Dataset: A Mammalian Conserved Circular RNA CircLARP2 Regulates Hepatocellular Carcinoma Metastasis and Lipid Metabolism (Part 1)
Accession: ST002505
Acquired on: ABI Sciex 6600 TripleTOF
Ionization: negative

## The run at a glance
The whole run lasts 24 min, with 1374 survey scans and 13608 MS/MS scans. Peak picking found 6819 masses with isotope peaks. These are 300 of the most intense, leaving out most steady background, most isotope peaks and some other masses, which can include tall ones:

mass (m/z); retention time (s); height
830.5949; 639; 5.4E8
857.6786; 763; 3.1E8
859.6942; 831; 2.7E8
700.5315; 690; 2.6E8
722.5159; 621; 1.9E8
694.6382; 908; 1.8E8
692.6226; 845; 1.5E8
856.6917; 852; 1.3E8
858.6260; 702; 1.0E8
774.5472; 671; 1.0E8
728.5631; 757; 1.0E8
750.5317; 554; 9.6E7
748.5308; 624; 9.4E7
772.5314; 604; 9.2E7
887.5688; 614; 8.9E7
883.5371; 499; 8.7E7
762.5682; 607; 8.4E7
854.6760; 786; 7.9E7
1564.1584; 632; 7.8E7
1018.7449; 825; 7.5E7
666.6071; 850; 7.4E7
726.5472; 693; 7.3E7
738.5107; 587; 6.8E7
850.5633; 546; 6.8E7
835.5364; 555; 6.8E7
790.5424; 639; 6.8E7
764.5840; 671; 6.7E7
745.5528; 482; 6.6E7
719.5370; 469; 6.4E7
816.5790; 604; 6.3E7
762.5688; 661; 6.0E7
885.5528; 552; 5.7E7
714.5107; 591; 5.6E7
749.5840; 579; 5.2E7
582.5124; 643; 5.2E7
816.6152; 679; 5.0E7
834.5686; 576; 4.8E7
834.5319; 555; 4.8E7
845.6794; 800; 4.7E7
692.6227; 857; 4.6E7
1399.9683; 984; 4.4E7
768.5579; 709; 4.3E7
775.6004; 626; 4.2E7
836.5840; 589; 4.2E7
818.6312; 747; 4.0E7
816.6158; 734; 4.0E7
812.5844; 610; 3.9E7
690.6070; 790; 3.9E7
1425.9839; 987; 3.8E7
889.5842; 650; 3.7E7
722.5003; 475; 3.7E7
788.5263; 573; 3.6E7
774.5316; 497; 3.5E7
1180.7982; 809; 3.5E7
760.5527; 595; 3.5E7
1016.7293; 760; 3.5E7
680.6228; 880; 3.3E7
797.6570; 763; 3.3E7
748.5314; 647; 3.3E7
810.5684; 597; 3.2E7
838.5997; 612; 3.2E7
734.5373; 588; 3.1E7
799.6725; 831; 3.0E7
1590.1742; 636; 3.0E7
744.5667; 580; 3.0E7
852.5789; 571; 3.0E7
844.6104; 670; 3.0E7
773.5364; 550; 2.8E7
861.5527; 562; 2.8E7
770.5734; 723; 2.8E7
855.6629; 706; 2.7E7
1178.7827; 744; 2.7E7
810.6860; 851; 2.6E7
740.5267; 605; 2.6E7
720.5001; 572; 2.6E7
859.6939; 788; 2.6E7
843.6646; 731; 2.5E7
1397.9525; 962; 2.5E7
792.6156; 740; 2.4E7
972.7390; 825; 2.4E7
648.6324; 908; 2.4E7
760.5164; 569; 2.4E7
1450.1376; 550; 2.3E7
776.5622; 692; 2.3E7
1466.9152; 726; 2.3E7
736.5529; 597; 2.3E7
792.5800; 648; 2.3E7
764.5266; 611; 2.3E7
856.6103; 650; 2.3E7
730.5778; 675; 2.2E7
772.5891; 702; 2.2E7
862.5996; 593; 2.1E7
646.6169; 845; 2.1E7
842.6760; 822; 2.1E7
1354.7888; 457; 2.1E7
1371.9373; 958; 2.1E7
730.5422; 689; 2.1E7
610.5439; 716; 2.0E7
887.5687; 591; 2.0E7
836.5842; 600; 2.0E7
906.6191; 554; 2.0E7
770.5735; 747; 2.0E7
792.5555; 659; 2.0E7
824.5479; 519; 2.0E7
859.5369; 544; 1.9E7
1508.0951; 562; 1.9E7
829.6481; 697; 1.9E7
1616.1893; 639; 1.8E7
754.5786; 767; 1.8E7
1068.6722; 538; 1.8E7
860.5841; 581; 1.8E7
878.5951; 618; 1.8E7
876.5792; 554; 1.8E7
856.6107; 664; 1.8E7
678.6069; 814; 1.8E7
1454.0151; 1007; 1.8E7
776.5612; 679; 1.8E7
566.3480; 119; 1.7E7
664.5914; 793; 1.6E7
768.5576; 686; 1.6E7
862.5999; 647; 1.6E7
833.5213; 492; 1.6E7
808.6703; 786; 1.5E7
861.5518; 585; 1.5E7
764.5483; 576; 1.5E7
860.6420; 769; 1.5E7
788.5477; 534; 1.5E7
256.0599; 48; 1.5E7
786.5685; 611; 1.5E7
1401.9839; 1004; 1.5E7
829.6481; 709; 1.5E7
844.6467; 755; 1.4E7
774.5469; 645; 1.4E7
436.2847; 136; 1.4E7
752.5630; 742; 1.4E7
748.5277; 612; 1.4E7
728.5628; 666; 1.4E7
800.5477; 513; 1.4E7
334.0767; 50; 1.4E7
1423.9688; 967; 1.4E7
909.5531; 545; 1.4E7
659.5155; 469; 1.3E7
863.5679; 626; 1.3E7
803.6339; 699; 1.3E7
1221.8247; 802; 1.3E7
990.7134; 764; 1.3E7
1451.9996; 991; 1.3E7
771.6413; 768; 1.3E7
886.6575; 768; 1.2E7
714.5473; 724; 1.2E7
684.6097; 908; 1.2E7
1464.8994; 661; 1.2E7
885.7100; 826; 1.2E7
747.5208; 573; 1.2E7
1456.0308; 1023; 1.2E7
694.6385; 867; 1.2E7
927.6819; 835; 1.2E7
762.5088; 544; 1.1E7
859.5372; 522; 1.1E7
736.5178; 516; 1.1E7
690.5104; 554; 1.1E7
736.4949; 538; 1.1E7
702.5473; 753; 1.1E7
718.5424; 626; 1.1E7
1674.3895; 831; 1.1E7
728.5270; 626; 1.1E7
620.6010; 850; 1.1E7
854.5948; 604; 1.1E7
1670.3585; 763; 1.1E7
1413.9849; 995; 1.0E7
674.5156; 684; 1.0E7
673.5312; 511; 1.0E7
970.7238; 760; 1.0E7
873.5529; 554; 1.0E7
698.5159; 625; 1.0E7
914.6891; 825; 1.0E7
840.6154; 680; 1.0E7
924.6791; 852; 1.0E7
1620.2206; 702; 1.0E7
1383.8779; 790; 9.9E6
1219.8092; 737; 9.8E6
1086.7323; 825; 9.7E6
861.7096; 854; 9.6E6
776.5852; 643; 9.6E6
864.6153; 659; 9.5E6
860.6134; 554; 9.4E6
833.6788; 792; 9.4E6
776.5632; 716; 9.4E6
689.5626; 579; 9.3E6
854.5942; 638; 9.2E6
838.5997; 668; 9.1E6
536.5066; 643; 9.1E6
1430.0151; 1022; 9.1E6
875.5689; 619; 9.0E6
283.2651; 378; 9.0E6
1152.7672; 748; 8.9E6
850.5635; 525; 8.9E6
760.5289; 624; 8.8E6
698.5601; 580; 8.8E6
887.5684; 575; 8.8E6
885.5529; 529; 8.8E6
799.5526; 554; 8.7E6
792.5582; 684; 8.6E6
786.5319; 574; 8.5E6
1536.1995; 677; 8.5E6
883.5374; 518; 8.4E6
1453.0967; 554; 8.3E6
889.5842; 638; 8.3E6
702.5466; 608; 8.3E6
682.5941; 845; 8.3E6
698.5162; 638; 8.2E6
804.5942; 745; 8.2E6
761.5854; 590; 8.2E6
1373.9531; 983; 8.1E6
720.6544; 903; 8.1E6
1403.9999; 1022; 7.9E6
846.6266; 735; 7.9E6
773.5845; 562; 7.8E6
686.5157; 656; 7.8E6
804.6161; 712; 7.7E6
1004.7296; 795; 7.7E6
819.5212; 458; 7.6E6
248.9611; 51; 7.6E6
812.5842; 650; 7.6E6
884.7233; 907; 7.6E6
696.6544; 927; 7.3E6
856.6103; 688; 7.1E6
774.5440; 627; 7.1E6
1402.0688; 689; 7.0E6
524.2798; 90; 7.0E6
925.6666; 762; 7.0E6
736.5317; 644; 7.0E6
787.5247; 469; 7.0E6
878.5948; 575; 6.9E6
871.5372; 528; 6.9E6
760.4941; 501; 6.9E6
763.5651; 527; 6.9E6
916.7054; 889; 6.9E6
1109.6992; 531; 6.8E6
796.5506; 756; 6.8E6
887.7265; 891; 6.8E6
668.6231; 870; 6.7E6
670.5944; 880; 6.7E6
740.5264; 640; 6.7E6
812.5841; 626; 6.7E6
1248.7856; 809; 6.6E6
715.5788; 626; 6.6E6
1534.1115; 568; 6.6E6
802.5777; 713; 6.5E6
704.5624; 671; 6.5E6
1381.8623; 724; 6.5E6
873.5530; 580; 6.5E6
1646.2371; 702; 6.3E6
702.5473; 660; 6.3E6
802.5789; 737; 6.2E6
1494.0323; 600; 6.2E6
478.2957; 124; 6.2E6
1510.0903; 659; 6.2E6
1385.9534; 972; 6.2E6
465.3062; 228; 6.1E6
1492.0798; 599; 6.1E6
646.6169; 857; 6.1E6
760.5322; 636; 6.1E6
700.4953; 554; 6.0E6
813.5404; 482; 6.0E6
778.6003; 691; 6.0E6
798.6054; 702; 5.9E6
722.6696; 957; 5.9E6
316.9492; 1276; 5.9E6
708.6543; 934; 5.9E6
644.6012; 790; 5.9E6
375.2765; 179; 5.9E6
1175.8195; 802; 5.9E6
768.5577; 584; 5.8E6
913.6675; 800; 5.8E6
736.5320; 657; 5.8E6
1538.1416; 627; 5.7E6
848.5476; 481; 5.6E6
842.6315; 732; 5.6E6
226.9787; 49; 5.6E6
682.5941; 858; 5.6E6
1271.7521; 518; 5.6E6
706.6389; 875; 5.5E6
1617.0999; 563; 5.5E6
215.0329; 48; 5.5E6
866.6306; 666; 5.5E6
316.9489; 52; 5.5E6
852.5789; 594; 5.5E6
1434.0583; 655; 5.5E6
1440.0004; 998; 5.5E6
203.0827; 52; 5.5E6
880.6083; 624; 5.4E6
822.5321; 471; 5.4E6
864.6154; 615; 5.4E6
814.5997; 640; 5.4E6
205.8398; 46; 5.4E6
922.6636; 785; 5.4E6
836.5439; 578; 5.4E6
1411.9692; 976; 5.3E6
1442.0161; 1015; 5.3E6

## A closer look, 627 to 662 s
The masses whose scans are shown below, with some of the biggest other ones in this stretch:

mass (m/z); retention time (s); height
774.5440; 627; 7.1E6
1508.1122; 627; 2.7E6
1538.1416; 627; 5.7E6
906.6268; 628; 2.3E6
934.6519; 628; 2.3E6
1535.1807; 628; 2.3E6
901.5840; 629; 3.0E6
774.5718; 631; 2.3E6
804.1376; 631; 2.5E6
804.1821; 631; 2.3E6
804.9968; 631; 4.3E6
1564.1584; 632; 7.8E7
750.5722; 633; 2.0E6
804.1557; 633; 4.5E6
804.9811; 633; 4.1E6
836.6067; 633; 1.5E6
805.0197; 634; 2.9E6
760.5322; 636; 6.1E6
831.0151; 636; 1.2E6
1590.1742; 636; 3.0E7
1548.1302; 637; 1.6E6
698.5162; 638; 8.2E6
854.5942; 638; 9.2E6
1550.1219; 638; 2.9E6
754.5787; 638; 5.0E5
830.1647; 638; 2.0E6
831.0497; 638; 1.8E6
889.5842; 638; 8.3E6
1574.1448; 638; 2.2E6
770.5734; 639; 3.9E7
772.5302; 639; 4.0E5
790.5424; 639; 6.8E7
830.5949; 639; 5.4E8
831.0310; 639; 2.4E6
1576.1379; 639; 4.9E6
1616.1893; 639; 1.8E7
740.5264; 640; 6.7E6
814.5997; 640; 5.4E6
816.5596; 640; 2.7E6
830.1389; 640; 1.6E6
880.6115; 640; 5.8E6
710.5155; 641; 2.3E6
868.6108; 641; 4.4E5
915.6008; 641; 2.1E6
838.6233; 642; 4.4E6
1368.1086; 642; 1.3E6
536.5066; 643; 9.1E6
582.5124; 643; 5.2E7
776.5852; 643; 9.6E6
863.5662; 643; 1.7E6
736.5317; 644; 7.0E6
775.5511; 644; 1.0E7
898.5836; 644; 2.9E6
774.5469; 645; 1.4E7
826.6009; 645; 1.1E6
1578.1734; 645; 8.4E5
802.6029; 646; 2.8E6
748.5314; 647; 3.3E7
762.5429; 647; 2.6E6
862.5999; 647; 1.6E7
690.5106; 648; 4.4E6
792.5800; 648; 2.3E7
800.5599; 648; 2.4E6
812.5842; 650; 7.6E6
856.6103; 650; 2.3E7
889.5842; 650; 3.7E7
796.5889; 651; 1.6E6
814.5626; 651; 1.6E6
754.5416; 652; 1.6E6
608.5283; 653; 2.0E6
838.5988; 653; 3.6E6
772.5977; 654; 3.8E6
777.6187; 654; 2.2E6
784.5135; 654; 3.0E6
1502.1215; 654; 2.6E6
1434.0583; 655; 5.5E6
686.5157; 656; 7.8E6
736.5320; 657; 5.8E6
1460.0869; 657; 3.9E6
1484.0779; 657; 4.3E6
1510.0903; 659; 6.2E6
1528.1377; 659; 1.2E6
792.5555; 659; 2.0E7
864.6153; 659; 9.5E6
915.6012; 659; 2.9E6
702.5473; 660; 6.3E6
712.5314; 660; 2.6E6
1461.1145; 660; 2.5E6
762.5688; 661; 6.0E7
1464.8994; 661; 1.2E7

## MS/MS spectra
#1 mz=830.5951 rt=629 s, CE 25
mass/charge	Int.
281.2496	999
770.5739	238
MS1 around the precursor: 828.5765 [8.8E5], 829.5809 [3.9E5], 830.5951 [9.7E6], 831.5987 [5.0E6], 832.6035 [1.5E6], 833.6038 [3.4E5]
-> PC 18:1_18:1, C44H84NO8P, [M+HCOO]-; phosphatidylcholine by its class-specific fragments.
Peaks: 770.5739 C43H81NO8P-; 281.2496 C18H33O2-

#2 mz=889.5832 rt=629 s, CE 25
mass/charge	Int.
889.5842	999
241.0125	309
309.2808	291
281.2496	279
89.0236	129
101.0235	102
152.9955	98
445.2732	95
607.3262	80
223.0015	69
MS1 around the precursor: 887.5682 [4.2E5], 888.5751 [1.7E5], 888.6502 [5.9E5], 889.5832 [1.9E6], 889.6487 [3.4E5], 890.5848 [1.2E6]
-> Level 3: PI 18:1_20:1 | C47H87O13P | [M-H]-.
Peaks: 889.5842 C47H86O13P- (precursor); 607.3262 C29H52O11P-; 445.2732 C23H42O6P-; 309.2808 C20H37O2-; 281.2496 C18H33O2-; 241.0125 C6H10O8P-; 223.0015 C6H8O7P-; 152.9955 C3H6O5P-

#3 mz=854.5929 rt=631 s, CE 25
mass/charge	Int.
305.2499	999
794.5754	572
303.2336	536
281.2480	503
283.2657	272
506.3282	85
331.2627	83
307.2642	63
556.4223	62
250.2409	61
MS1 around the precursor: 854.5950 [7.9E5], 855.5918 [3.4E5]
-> PC 38:4, C46H84NO8P, [M+HCOO]-; phosphatidylcholine by its class-specific fragments.
Peaks: 556.4223 C31H58NO7-; 506.3282 C25H49NO7P-; 307.2642 C20H35O2-; 305.2499 C20H33O2-; 303.2336 C20H31O2-; 283.2657 C18H35O2-

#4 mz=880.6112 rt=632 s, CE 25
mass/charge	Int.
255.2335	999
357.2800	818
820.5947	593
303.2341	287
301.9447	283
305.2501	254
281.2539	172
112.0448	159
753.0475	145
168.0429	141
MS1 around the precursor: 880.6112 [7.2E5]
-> C49H87NO10P-; most likely C48H86NO8P as [M+HCOO]-. No structure assigned. Estimated probability 0.93.
Peaks: 357.2800 C24H37O2-; 305.2501 C20H33O2-; 303.2341 C20H31O2-; 255.2335 C16H31O2-; 168.0429 C4H11NO4P-

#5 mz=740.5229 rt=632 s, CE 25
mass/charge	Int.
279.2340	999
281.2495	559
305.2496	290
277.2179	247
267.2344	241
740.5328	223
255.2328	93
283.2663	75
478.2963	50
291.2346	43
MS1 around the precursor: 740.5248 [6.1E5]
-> C41H75NO8P-; most likely C41H76NO8P as [M-H]-. No structure assigned. Estimated probability 0.97.
Peaks: 740.5328 C41H75NO8P- (precursor); 478.2963 C23H45NO7P-; 305.2496 C20H33O2-; 291.2346 C19H31O2-; 281.2495 C18H33O2-; 279.2340 C18H31O2-; 277.2179 C18H29O2-; 267.2344 C17H31O2-; 255.2328 C16H31O2-

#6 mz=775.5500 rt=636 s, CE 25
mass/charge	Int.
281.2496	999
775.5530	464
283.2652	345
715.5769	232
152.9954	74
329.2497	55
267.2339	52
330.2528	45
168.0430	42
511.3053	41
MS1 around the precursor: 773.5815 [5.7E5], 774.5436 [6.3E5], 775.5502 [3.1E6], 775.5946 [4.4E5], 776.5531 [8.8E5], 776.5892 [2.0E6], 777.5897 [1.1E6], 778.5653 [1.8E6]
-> PG 18:0_18:1, C42H81O10P, [M-H]-; phosphatidylglycerol (or its isomer BMP) by its class-specific fragments.
Peaks: 775.5530 C42H80O10P- (precursor); 511.3053 C24H48O9P-; 329.2497 C22H33O2-; 283.2652 C18H35O2-; 281.2496 C18H33O2-; 267.2339 C17H31O2-; 152.9954 C3H6O5P-

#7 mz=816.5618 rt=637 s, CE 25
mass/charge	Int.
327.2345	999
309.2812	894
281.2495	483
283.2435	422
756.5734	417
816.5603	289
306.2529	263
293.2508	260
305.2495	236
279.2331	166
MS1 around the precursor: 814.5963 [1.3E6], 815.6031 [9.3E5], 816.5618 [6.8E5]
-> C47H79NO8P-; most likely C47H80NO8P as [M-H]-. No structure assigned. Estimated probability 0.92.
Peaks: 816.5603 C47H79NO8P- (precursor); 327.2345 C22H31O2-; 309.2812 C20H37O2-; 305.2495 C20H33O2-; 283.2435 C21H31-; 281.2495 C18H33O2-; 279.2331 C18H31O2-

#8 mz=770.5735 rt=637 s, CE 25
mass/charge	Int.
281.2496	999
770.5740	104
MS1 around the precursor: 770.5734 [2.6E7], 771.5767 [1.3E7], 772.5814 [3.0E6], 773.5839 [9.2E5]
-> Appears at about the same time as scan 1, which has this ion among its fragments, so it may be a piece broken off in the ion source. Going by this scan only: C43H81NO8P-; most likely C43H82NO8P as [M-H]-. No structure assigned. Estimated probability 0.97.
Peaks: 770.5740 C43H81NO8P- (precursor); 281.2496 C18H33O2-
Candidates for C43H82NO8P [M-H]-, with the chance of each: PE-NMe2(18:1(11Z)/18:1(9Z)), CCCCCCC=CCCCCCCCCCC(=O)OCC(COP(=O)(O)OCCN(C)C)OC(=O)CCCCCCCC=CCCCCCCCC (11%); none of these (89%)

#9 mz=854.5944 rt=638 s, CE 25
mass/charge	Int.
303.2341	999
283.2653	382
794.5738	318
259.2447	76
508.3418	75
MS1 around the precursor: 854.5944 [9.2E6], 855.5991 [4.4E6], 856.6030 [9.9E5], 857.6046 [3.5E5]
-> PC 18:0_20:4, C46H84NO8P, [M+HCOO]-; phosphatidylcholine by its class-specific fragments.
Peaks: 794.5738 C45H81NO8P-; 508.3418 C25H51NO7P-; 303.2341 C20H31O2-; 283.2653 C18H35O2-; 259.2447 C19H31-

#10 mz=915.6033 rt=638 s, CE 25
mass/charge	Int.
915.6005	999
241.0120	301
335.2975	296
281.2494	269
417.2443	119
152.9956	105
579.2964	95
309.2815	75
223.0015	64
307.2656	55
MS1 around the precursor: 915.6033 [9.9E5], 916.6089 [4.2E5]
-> Lipid: PI 18:1_22:2 (C49H89O13P, [M-H]-).
Peaks: 915.6005 C49H88O13P- (precursor); 579.2964 C27H48O11P-; 417.2443 C28H33O3-; 335.2975 C22H39O2-; 309.2815 C20H37O2-; 307.2656 C20H35O2-; 281.2494 C18H33O2-; 241.0120 C6H10O8P-; 223.0015 C6H8O7P-; 152.9956 C3H6O5P-

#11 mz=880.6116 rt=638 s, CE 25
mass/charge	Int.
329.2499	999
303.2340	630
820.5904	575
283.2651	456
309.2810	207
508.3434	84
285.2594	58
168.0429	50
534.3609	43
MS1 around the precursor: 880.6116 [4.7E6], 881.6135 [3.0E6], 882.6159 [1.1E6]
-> Lipid: PC 40:5 (C48H86NO8P, [M+HCOO]-).
Peaks: 820.5904 C47H83NO8P-; 508.3434 C25H51NO7P-; 329.2499 C22H33O2-; 309.2810 C20H37O2-; 303.2340 C20H31O2-; 285.2594 C21H33-; 283.2651 C18H35O2-; 168.0429 C4H11NO4P-

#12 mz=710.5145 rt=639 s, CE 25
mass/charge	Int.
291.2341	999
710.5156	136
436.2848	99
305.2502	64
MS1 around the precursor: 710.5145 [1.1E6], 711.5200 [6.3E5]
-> Best ion formula, uncertain: C40H73NO7P-.
Peaks: 710.5156 C40H73NO7P- (precursor); 436.2848 C21H43NO6P-; 305.2502 C20H33O2-; 291.2341 C19H31O2-

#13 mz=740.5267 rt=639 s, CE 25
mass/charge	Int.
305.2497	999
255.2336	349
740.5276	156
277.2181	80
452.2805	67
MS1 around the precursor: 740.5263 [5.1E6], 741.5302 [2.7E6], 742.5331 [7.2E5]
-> phosphatidylethanolamine; PE 16:0_20:3; C41H76NO8P; [M-H]-.
Peaks: 740.5276 C41H75NO8P- (precursor); 452.2805 C21H43NO7P-; 305.2497 C20H33O2-; 277.2181 C18H29O2-; 255.2336 C16H31O2-

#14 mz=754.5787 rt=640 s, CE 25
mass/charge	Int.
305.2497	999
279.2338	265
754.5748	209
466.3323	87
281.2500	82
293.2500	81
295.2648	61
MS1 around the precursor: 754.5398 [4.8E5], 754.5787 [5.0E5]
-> C43H81NO7P-; most likely C43H82NO7P as [M-H]-. No structure assigned. Estimated probability 0.96.
Peaks: 754.5748 C43H81NO7P- (precursor); 466.3323 C23H49NO6P-; 305.2497 C20H33O2-; 295.2648 C19H35O2-; 293.2500 C19H33O2-; 281.2500 C18H33O2-; 279.2338 C18H31O2-

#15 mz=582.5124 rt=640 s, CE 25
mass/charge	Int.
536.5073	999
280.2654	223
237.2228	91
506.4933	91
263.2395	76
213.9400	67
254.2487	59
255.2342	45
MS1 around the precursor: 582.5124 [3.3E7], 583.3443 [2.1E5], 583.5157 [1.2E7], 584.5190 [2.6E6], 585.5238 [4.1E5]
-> Composition C35H68NO5-; not identified further. Estimated probability 1.00.
Peaks: 536.5073 C34H66NO3-; 280.2654 C18H34NO-; 263.2395 C18H31O-; 255.2342 C16H31O2-; 237.2228 C16H29O-

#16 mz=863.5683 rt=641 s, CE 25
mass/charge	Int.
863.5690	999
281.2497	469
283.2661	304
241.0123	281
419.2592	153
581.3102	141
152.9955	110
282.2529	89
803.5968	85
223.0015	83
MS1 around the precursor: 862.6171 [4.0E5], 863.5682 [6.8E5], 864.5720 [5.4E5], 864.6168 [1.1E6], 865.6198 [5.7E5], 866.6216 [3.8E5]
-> [M-H]- of PI 18:0_18:1, C45H85O13P (rule-based lipid annotation). Double-bond positions are not determined.
Peaks: 863.5690 C45H84O13P- (precursor); 581.3102 C27H50O11P-; 283.2661 C18H35O2-; 281.2497 C18H33O2-; 241.0123 C6H10O8P-; 223.0015 C6H8O7P-; 152.9955 C3H6O5P-

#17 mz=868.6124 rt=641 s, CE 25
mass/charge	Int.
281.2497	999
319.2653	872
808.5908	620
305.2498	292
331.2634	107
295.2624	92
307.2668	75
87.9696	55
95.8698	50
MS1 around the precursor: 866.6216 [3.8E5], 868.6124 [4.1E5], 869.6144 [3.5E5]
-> Fragments are those of a phosphatidylcholine. Mass fits PC 18:1_21:3, C47H86NO8P, as [M+HCOO]-.
Peaks: 808.5908 C46H83NO8P-; 319.2653 C21H35O2-; 305.2498 C20H33O2-; 281.2497 C18H33O2-

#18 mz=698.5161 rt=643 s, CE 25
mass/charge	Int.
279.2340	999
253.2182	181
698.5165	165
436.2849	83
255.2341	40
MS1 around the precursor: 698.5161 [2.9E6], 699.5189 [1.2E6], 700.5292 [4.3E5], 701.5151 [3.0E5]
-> Composition C39H73NO7P-; not identified further. Estimated probability 1.00.
Peaks: 698.5165 C39H73NO7P- (precursor); 436.2849 C21H43NO6P-; 279.2340 C18H31O2-; 255.2341 C16H31O2-; 253.2182 C16H29O2-

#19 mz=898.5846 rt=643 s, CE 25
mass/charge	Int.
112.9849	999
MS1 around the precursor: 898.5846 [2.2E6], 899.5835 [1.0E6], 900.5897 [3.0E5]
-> Best ion formula, uncertain: C46H86NNaO12P-. This ion alone may not settle the call.

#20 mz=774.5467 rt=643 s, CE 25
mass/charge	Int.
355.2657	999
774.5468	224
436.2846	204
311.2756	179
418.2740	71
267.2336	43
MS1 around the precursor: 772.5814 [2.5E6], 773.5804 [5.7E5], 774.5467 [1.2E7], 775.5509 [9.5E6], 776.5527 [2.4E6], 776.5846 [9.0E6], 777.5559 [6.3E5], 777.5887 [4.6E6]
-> C45H77NO7P-; most likely C45H78NO7P as [M-H]-. No structure assigned. Estimated probability 0.92.
Peaks: 774.5468 C45H77NO7P- (precursor); 436.2846 C21H43NO6P-; 418.2740 C21H41NO5P-; 355.2657 C24H35O2-; 311.2756 C23H35-; 267.2336 C17H31O2-

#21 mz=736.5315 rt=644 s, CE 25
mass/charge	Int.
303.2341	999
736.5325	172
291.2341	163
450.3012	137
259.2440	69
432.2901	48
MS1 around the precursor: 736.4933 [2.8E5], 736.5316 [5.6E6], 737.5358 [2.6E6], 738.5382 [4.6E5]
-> Best ion formula, uncertain: C42H75NO7P-.
Peaks: 736.5325 C42H75NO7P- (precursor); 450.3012 C22H45NO6P-; 432.2901 C22H43NO5P-; 303.2341 C20H31O2-; 291.2341 C19H31O2-; 259.2440 C19H31-

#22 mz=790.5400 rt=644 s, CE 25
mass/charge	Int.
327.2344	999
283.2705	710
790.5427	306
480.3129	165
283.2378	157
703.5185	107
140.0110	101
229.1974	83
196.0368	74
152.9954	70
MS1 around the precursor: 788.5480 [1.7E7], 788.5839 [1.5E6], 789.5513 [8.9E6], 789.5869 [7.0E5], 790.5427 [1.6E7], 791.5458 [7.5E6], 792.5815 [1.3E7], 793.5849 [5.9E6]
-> C45H77NO8P-; most likely C45H78NO8P as [M-H]-. No structure assigned. Estimated probability 0.98. Likely class: Glycerophospholipids.
Peaks: 790.5427 C45H77NO8P- (precursor); 480.3129 C30H42NO4-; 327.2344 C22H31O2-; 229.1974 C17H25-; 152.9954 C3H6O5P-; 140.0110 C6H4O4-•

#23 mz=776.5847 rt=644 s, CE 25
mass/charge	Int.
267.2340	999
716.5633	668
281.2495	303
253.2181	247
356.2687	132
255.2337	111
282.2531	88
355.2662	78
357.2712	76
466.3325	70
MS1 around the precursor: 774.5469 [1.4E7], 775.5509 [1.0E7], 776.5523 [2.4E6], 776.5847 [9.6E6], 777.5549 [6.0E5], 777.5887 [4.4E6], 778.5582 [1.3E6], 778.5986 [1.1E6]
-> A weak lead: PC O-33:1, C41H82NO7P, [M+HCOO]-. Estimated probability 0.64.
Peaks: 716.5633 C40H79NO7P-; 466.3325 C23H49NO6P-; 355.2662 C24H35O2-; 281.2495 C18H33O2-; 267.2340 C17H31O2-; 255.2337 C16H31O2-; 253.2181 C16H29O2-

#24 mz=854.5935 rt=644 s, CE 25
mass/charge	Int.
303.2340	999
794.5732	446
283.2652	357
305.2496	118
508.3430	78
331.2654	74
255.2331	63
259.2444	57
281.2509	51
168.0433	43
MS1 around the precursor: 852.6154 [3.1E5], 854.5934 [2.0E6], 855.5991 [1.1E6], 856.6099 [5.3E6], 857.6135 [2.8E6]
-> Lipid: PC 18:0_20:4 (C46H84NO8P, [M+HCOO]-).
Peaks: 794.5732 C45H81NO8P-; 508.3430 C25H51NO7P-; 331.2654 C22H35O2-; 305.2496 C20H33O2-; 303.2340 C20H31O2-; 283.2652 C18H35O2-; 259.2444 C19H31-; 255.2331 C16H31O2-; 168.0433 C4H11NO4P-

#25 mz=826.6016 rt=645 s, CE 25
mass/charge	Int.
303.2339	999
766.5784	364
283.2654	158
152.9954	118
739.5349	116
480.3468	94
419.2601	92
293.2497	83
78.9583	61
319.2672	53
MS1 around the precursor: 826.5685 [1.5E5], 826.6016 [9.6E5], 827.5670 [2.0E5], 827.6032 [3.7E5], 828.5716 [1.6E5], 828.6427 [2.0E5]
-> Best ion formula, uncertain: C46H85NO9P-. Estimated probability 0.61.
Peaks: 766.5784 C44H81NO7P-; 739.5349 C45H74NO5P-•; 480.3468 C24H51NO6P-; 419.2601 C28H35O3-; 303.2339 C20H31O2-; 293.2497 C19H33O2-; 283.2654 C18H35O2-; 152.9954 C3H6O5P-; 78.9583 O3P-

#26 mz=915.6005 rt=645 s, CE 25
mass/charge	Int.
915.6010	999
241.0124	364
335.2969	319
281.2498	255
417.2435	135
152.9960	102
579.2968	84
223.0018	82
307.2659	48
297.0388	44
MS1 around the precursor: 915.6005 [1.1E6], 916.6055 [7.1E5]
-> Lipid: PI 18:1_22:2 (C49H89O13P, [M-H]-). Double-bond positions are not determined.
Peaks: 915.6010 C49H88O13P- (precursor); 579.2968 C27H48O11P-; 417.2435 C21H38O6P-; 335.2969 C22H39O2-; 307.2659 C20H35O2-; 297.0388 C9H14O9P-; 281.2498 C18H33O2-; 241.0124 C6H10O8P-; 223.0018 C6H8O7P-; 152.9960 C3H6O5P-

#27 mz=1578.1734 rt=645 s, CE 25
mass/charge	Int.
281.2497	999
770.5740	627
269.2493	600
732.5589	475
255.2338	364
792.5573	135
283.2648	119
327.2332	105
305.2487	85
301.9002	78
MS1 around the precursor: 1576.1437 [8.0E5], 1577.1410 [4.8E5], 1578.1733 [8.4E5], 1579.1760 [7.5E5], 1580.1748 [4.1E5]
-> Likely the lipid PS O-37:1 (C43H84NO9P, [2M-H]-). This ion alone may not settle the call. Estimated probability 0.74.
Peaks: 327.2332 C22H31O2-; 305.2487 C20H33O2-; 283.2648 C18H35O2-; 281.2497 C18H33O2-; 269.2493 C17H33O2-; 255.2338 C16H31O2-

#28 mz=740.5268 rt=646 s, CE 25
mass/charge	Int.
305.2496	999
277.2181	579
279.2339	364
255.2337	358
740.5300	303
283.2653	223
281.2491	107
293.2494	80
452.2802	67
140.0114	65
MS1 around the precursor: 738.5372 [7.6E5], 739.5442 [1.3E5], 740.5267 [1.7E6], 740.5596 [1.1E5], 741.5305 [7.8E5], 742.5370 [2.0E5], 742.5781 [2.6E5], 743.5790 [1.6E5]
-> phosphatidylethanolamine; PE 36:3; C41H76NO8P; [M-H]-. Only the total of carbons and double bonds is known.
Peaks: 740.5300 C41H75NO8P- (precursor); 452.2802 C21H43NO7P-; 305.2496 C20H33O2-; 293.2494 C19H33O2-; 283.2653 C18H35O2-; 281.2491 C18H33O2-; 279.2339 C18H31O2-; 277.2181 C18H29O2-; 255.2337 C16H31O2-; 140.0114 C2H7NO4P-

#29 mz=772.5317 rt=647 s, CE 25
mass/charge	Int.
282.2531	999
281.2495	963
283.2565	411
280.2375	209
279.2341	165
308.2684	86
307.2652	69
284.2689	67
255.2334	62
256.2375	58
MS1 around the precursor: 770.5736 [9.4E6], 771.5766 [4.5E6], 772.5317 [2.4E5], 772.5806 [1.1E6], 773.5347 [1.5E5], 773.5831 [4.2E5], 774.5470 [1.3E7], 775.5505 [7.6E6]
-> Best ion formula, uncertain: C45H75NO7P-. This ion alone may not settle the call. Estimated probability 0.57. The spectrum may be mixed.
Peaks: 307.2652 C20H35O2-; 281.2495 C18H33O2-; 279.2341 C18H31O2-; 255.2334 C16H31O2-

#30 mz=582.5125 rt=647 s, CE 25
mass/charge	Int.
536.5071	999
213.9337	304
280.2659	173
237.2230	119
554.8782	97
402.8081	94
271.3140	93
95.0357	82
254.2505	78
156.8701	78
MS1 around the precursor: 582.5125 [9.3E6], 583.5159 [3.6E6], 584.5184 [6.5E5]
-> Composition C35H68NO5-; not identified further. Estimated probability 1.00.
Peaks: 536.5071 C34H66NO3-; 280.2659 C18H34NO-; 254.2505 C16H32NO-; 237.2230 C16H29O-; 95.0357 C2H7O4-

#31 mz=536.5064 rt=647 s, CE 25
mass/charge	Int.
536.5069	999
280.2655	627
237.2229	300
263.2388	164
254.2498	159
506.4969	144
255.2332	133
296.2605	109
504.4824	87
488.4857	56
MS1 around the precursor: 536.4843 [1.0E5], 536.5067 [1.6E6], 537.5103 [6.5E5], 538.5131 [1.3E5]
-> Appears at about the same time as scan 15, which has this ion among its fragments, so it may be a piece formed before the scan. Without that clue: Lipid Cer 34:1;O2 (C34H67NO3, [M-H]-), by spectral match.
Peaks: 536.5069 C34H66NO3- (precursor); 506.4969 C33H64NO2-; 488.4857 C33H62NO-; 296.2605 C18H34NO2-; 280.2655 C18H34NO-; 263.2388 C18H31O-; 255.2332 C16H31O2-; 254.2498 C16H32NO-; 237.2229 C16H29O-

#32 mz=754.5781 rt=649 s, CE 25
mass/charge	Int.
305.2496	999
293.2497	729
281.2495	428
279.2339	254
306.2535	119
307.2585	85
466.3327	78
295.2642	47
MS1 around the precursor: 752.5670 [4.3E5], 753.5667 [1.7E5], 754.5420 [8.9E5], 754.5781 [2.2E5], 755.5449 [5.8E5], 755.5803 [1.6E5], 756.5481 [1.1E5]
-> C43H81NO7P-; most likely C43H82NO7P as [M-H]-. No structure assigned. Estimated probability 0.98.
Peaks: 466.3327 C23H49NO6P-; 305.2496 C20H33O2-; 295.2642 C19H35O2-; 293.2497 C19H33O2-; 281.2495 C18H33O2-; 279.2339 C18H31O2-

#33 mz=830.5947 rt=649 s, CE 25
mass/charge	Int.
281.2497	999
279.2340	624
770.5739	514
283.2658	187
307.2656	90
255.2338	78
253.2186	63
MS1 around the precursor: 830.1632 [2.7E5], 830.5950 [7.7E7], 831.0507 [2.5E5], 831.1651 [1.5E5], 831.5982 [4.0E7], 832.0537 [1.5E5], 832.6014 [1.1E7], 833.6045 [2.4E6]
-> Level 3: PC 18:1_18:1 | C44H84NO8P | [M+HCOO]-.
Peaks: 770.5739 C43H81NO8P-; 307.2656 C20H35O2-; 283.2658 C18H35O2-; 281.2497 C18H33O2-; 279.2340 C18H31O2-; 255.2338 C16H31O2-; 253.2186 C16H29O2-

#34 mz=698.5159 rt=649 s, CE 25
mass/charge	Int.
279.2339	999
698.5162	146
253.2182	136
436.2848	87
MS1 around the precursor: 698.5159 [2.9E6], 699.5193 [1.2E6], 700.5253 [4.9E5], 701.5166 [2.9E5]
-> C39H73NO7P-; most likely C39H74NO7P as [M-H]-. No structure assigned. Estimated probability 1.00. Likely class: Glycerophospholipids.
Peaks: 698.5162 C39H73NO7P- (precursor); 436.2848 C21H43NO6P-; 279.2339 C18H31O2-; 253.2182 C16H29O2-

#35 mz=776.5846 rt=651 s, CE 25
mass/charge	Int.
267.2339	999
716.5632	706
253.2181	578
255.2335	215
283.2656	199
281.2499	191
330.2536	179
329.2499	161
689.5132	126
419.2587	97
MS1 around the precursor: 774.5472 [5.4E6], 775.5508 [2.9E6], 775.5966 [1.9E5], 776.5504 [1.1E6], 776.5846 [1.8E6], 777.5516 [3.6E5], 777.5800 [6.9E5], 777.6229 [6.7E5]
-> A weak lead: PC O-33:1, C41H82NO7P, [M+HCOO]-. Estimated probability 0.63.
Peaks: 716.5632 C40H79NO7P-; 689.5132 C38H74O8P-; 419.2587 C21H40O6P-; 329.2499 C22H33O2-; 283.2656 C18H35O2-; 281.2499 C18H33O2-; 267.2339 C17H31O2-; 255.2335 C16H31O2-; 253.2181 C16H29O2-

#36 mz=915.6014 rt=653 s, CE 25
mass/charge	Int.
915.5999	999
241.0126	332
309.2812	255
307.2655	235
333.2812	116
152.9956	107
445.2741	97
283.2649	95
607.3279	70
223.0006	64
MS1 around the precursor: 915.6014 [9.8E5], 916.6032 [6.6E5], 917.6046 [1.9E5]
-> Fragments are those of a phosphatidylinositol. Mass fits PI 40:3, C49H89O13P, as [M-H]-.
Peaks: 915.5999 C49H88O13P- (precursor); 607.3279 C29H52O11P-; 445.2741 C23H42O6P-; 333.2812 C22H37O2-; 309.2812 C20H37O2-; 307.2655 C20H35O2-; 283.2649 C18H35O2-; 241.0126 C6H10O8P-; 152.9956 C3H6O5P-

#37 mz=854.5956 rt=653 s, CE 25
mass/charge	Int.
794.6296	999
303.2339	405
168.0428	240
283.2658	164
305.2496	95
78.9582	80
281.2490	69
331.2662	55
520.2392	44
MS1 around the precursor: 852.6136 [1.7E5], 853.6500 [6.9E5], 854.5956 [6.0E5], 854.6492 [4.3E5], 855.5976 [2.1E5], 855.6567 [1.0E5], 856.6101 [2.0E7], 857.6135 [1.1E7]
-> Composition C47H85NO10P-; not identified further. This scan alone may not settle the call. Some main peaks are unassigned, so the spectrum may be mixed.

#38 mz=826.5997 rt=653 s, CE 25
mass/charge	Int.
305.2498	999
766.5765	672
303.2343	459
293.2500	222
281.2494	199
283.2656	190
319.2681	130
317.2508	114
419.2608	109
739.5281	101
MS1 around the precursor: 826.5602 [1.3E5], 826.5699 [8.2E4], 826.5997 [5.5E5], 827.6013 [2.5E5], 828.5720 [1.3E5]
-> Best ion formula, uncertain: C46H85NO9P-. This ion alone may not settle the call. Estimated probability 0.65.
Peaks: 766.5765 C44H81NO7P-; 419.2608 C28H35O3-; 305.2498 C20H33O2-; 303.2343 C20H31O2-; 293.2500 C19H33O2-; 283.2656 C18H35O2-; 281.2494 C18H33O2-

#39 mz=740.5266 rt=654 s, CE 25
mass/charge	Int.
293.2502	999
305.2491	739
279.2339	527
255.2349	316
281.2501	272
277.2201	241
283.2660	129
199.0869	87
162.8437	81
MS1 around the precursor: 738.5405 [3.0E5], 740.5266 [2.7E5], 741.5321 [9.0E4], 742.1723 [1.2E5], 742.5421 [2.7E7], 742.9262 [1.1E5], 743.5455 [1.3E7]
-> C41H75NO8P-; most likely C41H76NO8P as [M-H]-. No structure assigned. Estimated probability 0.95. Likely class: Glycerophospholipids.
Peaks: 305.2491 C20H33O2-; 293.2502 C19H33O2-; 283.2660 C18H35O2-; 281.2501 C18H33O2-; 279.2339 C18H31O2-

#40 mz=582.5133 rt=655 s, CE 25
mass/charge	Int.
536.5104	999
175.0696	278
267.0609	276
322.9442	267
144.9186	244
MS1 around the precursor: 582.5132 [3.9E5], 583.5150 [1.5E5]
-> Elutes with scan 31, and the two masses fit one molecule, C34H67NO3, as [M-H]- there and [M+HCOO]- here. So this ion is probably C35H68NO5-.

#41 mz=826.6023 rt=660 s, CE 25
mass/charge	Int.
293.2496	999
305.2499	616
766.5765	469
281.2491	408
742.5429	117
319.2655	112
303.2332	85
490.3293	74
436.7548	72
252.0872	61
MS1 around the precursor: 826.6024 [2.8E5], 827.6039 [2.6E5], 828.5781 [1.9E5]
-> Best ion formula, uncertain: C46H85NO9P-. This scan alone may not settle the call. Estimated probability 0.73.
Peaks: 766.5765 C44H81NO7P-; 742.5429 C41H77NO8P-; 319.2655 C21H35O2-; 305.2499 C20H33O2-; 303.2332 C20H31O2-; 293.2496 C19H33O2-; 281.2491 C18H33O2-

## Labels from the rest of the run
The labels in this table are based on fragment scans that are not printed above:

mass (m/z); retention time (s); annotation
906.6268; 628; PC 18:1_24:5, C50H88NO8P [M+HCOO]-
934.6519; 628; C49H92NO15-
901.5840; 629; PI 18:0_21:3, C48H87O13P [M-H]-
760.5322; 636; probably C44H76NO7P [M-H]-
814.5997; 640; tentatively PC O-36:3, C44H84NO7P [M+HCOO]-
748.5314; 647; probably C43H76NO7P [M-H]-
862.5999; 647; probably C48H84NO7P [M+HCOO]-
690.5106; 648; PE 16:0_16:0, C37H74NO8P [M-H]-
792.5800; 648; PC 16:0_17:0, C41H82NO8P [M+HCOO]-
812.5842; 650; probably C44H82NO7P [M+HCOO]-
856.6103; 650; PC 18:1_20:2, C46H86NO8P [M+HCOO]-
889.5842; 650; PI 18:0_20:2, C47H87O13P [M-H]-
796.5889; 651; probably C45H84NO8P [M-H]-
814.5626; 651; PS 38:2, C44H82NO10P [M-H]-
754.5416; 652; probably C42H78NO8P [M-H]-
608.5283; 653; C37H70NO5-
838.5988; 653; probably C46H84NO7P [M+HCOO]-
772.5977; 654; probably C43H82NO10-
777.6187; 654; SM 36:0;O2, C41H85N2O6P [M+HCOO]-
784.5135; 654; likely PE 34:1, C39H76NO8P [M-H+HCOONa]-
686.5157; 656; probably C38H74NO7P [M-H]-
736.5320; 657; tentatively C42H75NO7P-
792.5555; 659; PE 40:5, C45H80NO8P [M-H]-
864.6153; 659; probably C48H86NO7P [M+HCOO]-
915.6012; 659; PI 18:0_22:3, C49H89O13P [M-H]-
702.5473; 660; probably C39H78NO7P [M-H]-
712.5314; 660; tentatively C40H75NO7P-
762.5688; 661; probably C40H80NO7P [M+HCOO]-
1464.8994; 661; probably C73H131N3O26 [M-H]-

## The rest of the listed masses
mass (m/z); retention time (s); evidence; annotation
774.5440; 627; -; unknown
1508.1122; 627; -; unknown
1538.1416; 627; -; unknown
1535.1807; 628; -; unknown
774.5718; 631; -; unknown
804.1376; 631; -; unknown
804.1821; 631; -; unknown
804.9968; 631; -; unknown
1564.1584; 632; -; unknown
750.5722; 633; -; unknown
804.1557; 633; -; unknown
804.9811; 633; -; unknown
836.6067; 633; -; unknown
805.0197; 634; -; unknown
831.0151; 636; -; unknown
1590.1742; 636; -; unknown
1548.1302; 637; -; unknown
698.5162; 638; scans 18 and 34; probably C39H74NO7P [M-H]-
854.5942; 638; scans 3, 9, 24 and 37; PC 38:4, C46H84NO8P [M+HCOO]-
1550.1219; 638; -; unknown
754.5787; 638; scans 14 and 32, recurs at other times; probably C43H82NO7P [M-H]- (perhaps background, or a peak's tail)
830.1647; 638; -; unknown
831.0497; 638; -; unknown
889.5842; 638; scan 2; PI 18:1_20:1, C47H87O13P [M-H]-
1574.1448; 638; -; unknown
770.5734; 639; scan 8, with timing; C43H81NO8P-, probably an in-source fragment of the molecule that gives 830.5949 (PC 18:1_18:1)
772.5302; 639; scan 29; tentatively C45H75NO7P- (the spectrum may be mixed)
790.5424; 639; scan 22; probably C45H78NO8P [M-H]-
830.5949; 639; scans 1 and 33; PC 18:1_18:1, C44H84NO8P [M+HCOO]-
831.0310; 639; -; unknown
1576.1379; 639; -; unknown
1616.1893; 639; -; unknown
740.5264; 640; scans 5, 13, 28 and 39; PE 16:0_20:3, C41H76NO8P [M-H]-
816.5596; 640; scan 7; probably C47H80NO8P [M-H]-
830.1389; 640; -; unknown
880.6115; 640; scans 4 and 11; PC 40:5, C48H86NO8P [M+HCOO]-
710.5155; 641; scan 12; tentatively C40H73NO7P-
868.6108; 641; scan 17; PC 18:1_21:3, C47H86NO8P [M+HCOO]-
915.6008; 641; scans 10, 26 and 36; PI 18:1_22:2, C49H89O13P [M-H]-
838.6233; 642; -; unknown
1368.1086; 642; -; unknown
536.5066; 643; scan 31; putatively Cer 34:1;O2, C34H67NO3 [M-H]-
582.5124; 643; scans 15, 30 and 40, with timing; probably [M+HCOO]- of the molecule that gives 536.5066 (putatively Cer 34:1;O2)
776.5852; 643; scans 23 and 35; tentatively PC O-33:1, C41H82NO7P [M+HCOO]-
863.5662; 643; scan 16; PI 18:0_18:1, C45H85O13P [M-H]-
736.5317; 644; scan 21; tentatively C42H75NO7P-
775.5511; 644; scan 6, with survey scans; probably an isotope peak of 774.5469, and not the ion that its scan alone suggests
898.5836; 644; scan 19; tentatively C46H86NNaO12P-
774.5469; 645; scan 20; probably C45H78NO7P [M-H]-
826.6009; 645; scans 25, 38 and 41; tentatively C46H85NO9P-
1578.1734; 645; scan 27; likely PS O-37:1, C43H84NO9P [2M-H]-
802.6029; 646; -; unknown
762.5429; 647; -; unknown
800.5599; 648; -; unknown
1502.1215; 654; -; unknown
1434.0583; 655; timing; probably [2M-H]- of the molecule that gives 784.5135 (likely PE 34:1)
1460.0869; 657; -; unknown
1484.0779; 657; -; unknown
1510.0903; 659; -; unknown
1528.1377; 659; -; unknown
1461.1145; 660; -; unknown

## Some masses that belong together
- At 639 s, 2 masses probably come from one molecule, PC 18:1_18:1 (C44H84NO8P): 830.5949 [M+HCOO]- and 770.5734 fragment.
- At 643 s, 2 masses probably come from one molecule, putatively Cer 34:1;O2 (C34H67NO3): 536.5066 [M-H]- and 582.5124 [M+HCOO]-.
- At 654 s, 2 masses probably come from one molecule, likely PE 34:1 (C39H76NO8P): 784.5135 [M-H+HCOONa]- and 1434.0583 [2M-H]-.